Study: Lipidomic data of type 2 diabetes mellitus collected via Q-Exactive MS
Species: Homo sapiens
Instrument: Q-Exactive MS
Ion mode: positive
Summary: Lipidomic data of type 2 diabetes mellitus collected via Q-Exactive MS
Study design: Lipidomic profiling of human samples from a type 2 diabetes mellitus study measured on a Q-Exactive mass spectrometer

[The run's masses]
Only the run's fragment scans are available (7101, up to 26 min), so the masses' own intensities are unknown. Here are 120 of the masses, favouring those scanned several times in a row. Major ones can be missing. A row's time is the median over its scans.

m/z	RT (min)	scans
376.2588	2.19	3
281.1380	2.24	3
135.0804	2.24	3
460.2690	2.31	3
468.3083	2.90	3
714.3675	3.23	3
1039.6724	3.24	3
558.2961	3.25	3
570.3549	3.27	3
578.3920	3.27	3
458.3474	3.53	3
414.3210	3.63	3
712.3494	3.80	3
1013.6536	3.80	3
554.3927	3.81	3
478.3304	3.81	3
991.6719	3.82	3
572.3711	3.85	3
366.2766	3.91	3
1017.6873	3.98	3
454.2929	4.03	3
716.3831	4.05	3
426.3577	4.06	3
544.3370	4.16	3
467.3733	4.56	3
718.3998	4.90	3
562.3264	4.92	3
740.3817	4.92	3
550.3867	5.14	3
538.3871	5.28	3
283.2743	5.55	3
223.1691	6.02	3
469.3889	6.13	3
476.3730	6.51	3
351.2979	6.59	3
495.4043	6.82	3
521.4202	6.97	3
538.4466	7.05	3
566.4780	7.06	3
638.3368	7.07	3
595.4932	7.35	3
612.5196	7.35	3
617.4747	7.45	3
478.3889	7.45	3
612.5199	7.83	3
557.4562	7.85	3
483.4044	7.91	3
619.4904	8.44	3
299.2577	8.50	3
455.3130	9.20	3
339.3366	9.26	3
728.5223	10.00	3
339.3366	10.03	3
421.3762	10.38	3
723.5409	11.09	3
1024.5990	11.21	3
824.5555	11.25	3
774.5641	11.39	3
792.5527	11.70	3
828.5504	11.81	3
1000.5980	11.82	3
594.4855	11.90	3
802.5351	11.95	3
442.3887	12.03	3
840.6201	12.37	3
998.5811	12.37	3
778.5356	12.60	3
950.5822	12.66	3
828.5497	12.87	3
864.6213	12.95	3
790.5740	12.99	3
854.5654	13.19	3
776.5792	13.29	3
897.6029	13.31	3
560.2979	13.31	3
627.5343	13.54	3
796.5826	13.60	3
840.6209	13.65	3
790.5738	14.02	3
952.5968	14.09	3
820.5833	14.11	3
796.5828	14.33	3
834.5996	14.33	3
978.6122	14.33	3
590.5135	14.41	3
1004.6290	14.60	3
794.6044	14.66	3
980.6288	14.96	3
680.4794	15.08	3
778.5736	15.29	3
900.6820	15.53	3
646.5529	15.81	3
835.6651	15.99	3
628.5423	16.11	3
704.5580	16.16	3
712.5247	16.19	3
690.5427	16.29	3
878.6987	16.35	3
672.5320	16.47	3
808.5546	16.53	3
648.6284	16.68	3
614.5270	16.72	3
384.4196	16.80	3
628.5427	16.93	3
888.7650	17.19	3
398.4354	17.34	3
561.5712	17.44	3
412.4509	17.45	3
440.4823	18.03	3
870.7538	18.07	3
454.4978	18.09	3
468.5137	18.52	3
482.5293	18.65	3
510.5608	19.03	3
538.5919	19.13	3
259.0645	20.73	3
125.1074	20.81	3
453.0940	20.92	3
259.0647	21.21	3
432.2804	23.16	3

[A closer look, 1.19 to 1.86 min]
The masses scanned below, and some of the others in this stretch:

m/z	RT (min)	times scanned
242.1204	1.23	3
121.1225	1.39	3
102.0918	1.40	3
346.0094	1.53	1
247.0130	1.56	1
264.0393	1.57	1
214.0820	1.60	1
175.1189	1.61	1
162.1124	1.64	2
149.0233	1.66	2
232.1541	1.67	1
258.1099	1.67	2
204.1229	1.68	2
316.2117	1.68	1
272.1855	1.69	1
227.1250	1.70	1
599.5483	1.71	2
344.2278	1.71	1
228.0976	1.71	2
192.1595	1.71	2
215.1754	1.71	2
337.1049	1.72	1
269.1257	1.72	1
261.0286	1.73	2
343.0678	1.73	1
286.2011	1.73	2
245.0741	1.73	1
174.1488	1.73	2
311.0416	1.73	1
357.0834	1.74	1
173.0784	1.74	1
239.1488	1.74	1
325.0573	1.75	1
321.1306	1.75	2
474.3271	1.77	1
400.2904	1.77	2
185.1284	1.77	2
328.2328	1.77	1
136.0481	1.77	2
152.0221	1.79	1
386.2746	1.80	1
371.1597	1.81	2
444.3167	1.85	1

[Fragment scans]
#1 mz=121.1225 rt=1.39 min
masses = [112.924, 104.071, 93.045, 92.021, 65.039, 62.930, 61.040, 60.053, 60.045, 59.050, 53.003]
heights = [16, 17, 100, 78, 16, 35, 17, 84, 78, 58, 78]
No confident formula. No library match.

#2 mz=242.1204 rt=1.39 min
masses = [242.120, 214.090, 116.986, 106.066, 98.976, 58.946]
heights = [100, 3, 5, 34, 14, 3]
Losses from the precursor: C2H4 to 214.090. Fragments with one fitting formula: 106.066 C7H8N+. No confident formula. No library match.

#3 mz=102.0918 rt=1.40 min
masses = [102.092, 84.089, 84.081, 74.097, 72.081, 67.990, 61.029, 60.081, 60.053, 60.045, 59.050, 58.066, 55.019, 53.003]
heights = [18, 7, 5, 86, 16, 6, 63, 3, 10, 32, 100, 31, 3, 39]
Losses from the precursor: CO to 74.097, CH2O to 72.081, C3H6 to 60.045. Ion formula probably C5H12NO+.

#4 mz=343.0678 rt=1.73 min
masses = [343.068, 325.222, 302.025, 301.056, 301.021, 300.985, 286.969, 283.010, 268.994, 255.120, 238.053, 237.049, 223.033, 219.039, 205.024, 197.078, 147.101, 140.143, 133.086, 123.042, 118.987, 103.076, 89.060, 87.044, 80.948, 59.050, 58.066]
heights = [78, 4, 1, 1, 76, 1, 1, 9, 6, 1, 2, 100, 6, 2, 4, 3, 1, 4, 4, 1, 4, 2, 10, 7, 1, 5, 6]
Losses from the precursor: C3H6 to 301.021. Fragments with one fitting formula: 89.060 C4H9O2+, 87.044 C4H7O2+, 58.066 C3H8N+. No confident formula. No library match.

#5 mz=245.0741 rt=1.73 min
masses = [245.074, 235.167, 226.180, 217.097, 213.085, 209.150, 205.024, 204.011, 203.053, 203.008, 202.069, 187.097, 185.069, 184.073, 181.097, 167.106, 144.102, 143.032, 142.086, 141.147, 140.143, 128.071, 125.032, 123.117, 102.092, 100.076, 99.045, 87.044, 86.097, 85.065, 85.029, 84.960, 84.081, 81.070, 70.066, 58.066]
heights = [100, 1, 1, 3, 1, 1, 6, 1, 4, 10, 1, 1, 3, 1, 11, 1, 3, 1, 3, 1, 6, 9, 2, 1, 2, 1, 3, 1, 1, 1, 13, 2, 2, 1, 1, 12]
Likely formula C7H14N2O6 ([M+Na]+, ion C7H14N2NaO6+). Another ion of the same compound would help confirm this.

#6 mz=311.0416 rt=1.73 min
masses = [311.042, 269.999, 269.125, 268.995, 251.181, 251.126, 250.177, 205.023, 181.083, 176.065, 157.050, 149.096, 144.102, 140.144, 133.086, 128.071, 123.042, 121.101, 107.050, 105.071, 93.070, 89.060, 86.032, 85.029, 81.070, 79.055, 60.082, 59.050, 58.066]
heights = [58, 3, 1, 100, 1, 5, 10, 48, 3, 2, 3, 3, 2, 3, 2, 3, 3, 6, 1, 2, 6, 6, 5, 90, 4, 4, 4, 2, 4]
Losses from the precursor: C3H6 to 268.995. Fragments with one fitting formula: 93.070 C7H9+, 89.060 C4H9O2+, 85.029 C4H5O2+. No confident formula. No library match.

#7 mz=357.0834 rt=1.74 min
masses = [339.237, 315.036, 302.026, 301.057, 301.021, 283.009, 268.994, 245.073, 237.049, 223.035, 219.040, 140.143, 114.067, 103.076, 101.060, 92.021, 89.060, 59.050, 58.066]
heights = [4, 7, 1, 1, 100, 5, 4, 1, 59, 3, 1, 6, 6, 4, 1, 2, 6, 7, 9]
Losses from the precursor: C4H8 to 301.021. Fragments with one fitting formula: 140.143 C9H18N+, 114.067 C4H8N3O+, 89.060 C4H9O2+. No confident formula. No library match.

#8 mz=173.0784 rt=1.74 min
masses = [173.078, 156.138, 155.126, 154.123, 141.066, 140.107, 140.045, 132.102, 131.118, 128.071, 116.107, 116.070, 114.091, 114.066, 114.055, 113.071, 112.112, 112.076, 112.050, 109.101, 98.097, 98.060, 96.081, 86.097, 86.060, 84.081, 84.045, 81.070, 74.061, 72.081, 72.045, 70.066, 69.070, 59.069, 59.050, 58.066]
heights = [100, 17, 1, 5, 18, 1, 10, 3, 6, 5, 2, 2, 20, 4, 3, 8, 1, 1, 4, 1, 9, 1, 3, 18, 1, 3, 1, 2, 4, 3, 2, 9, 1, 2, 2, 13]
Fragments with one fitting formula: 128.071 C6H10NO2+, 114.066 C4H8N3O+, 113.071 C5H9N2O+, 112.050 C4H6N3O+, 70.066 C4H8N+. No confident formula. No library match.

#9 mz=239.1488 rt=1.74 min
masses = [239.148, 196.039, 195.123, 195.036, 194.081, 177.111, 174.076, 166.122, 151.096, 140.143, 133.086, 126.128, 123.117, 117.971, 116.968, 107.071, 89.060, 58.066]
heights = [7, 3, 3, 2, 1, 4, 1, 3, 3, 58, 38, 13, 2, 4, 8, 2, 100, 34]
Tentatively pentaethylene glycol, OCCOCCOCCOCCOCCO or a related isomer (C10H22O6, [M+H]+).
Structure candidates for C10H22O6 [M+H]+, most likely first: pentaethylene glycol, OCCOCCOCCOCCOCCO 0.49; other 0.51

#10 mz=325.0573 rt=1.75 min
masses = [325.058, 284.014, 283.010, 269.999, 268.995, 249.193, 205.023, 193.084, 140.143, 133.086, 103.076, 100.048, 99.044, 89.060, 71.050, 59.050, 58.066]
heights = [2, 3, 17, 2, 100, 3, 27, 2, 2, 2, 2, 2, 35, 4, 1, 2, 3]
Losses from the precursor: C3H6 to 283.010, C4H8 to 268.995. Fragments with one fitting formula: 99.044 C5H7O2+. No confident formula. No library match.

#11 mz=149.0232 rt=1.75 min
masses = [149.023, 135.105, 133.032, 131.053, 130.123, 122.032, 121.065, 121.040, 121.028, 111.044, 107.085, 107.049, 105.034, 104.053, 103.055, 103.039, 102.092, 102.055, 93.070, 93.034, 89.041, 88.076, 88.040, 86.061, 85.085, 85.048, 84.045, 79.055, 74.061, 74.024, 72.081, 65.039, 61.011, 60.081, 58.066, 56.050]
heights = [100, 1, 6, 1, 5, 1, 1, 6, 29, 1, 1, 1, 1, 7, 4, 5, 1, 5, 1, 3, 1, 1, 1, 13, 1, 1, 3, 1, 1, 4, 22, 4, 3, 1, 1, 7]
Losses from the precursor: CO to 121.028. Ion formula C8H5O3+; adduct and structure open.

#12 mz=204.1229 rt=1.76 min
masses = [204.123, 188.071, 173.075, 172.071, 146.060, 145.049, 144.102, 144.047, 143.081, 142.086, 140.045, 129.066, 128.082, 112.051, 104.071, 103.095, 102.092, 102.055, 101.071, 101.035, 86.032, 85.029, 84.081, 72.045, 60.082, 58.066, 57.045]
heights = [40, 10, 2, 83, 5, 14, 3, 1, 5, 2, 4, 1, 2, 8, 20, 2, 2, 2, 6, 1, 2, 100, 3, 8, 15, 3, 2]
Losses from the precursor: C3H9N to 145.049. Tentatively Acetylcarnitine, CC(=O)OC(CC(=O)O)C[N+](C)(C)C or a related isomer (C9H18NO4, [M]+).

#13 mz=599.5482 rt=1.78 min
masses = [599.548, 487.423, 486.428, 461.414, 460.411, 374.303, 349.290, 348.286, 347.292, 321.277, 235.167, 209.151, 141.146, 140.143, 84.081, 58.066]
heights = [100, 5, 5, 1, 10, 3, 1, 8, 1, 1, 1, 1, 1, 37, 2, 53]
Ion formula probably C35H67N8+.
Structure candidates for C35H66N8 [M+H]+, most likely first: CC(C)(C)CC(C)(C)Nc1nc2nc(n1)N(C1CC(C)(C)NC(C)(C)C1)CCCCCCN2C1CC(C)(C)NC(C)(C)C1 0.16; Cc1nc(NC2CCCCC2)nc(N(CCCCCCN(C)C2CC(C)(C)NC(C)(C)C2)C2CC(C)(C)NC(C)(C)C2)n1 0.10; other 0.74

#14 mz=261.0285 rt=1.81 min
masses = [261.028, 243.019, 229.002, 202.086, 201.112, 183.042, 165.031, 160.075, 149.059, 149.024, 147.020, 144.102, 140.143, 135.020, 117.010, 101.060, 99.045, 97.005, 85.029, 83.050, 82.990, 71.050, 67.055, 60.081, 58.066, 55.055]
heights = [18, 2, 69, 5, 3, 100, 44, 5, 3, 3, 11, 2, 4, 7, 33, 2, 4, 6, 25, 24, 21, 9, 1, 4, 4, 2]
Reads as calcium adduct ion (CaC8H13O7+).

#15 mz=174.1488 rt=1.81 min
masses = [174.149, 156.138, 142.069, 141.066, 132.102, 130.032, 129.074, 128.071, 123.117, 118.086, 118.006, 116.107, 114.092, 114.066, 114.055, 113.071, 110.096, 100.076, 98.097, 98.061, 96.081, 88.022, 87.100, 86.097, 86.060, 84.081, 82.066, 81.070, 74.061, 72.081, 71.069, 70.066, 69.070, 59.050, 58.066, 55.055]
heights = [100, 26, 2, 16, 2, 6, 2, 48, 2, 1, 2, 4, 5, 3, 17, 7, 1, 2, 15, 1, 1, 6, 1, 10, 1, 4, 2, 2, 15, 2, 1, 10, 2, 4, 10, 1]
Losses from the precursor: H2O to 156.138. Ion formula C9H20NO2+; adduct and structure open.

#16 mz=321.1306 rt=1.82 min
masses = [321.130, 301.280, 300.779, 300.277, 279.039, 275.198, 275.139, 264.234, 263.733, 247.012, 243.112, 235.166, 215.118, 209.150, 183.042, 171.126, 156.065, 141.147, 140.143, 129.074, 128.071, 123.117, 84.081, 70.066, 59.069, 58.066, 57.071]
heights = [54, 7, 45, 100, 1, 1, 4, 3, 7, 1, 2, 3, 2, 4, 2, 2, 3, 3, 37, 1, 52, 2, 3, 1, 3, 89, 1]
Ion formula probably C12H26KO7+. Another ion of the same compound would help confirm this. Much of the strong signal is not assigned to this ion.

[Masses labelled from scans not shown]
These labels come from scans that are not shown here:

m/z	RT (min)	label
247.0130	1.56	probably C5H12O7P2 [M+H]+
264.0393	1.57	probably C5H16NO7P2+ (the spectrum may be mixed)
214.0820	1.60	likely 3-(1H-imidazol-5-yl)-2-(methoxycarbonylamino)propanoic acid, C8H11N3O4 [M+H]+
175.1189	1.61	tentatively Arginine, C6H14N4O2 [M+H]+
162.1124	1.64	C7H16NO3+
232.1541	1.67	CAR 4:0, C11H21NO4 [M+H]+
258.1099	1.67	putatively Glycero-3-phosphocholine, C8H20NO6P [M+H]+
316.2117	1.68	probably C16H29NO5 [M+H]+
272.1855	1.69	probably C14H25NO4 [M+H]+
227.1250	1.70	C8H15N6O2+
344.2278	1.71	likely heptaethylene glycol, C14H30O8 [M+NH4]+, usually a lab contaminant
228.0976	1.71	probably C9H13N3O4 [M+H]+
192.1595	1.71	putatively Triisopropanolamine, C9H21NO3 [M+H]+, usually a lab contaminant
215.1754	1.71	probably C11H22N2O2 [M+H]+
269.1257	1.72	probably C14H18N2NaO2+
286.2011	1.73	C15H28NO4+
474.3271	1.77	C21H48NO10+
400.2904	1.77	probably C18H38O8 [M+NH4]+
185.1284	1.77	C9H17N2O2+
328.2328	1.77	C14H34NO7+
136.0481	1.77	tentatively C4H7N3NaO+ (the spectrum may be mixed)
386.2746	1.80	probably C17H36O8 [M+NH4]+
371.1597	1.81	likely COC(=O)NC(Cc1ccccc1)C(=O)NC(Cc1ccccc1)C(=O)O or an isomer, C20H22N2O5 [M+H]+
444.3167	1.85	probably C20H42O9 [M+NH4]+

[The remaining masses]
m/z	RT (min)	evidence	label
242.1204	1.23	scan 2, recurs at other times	not assigned (perhaps background, or a peak's tail)
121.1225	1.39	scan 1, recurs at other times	not assigned (perhaps background, or a peak's tail)
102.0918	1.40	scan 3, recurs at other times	tentatively C5H12NO+ (perhaps background, or a peak's tail)
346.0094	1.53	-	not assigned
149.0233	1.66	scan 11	probably C8H5O3+
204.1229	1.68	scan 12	tentatively Acetylcarnitine or an isomer, C9H18NO4 [M]+
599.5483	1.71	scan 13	tentatively C35H67N8+
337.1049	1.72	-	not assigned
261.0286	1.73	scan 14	probably a calcium adduct ion
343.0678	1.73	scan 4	not assigned
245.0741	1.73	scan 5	probably C7H14N2O6 [M+Na]+
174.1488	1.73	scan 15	probably C9H20NO2+
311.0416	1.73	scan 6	not assigned
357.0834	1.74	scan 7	not assigned
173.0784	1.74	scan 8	not assigned
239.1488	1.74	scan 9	tentatively pentaethylene glycol or an isomer, C10H22O6 [M+H]+, usually a lab contaminant
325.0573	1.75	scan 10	not assigned
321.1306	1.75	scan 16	tentatively C12H26KO7+ (the spectrum may be mixed)
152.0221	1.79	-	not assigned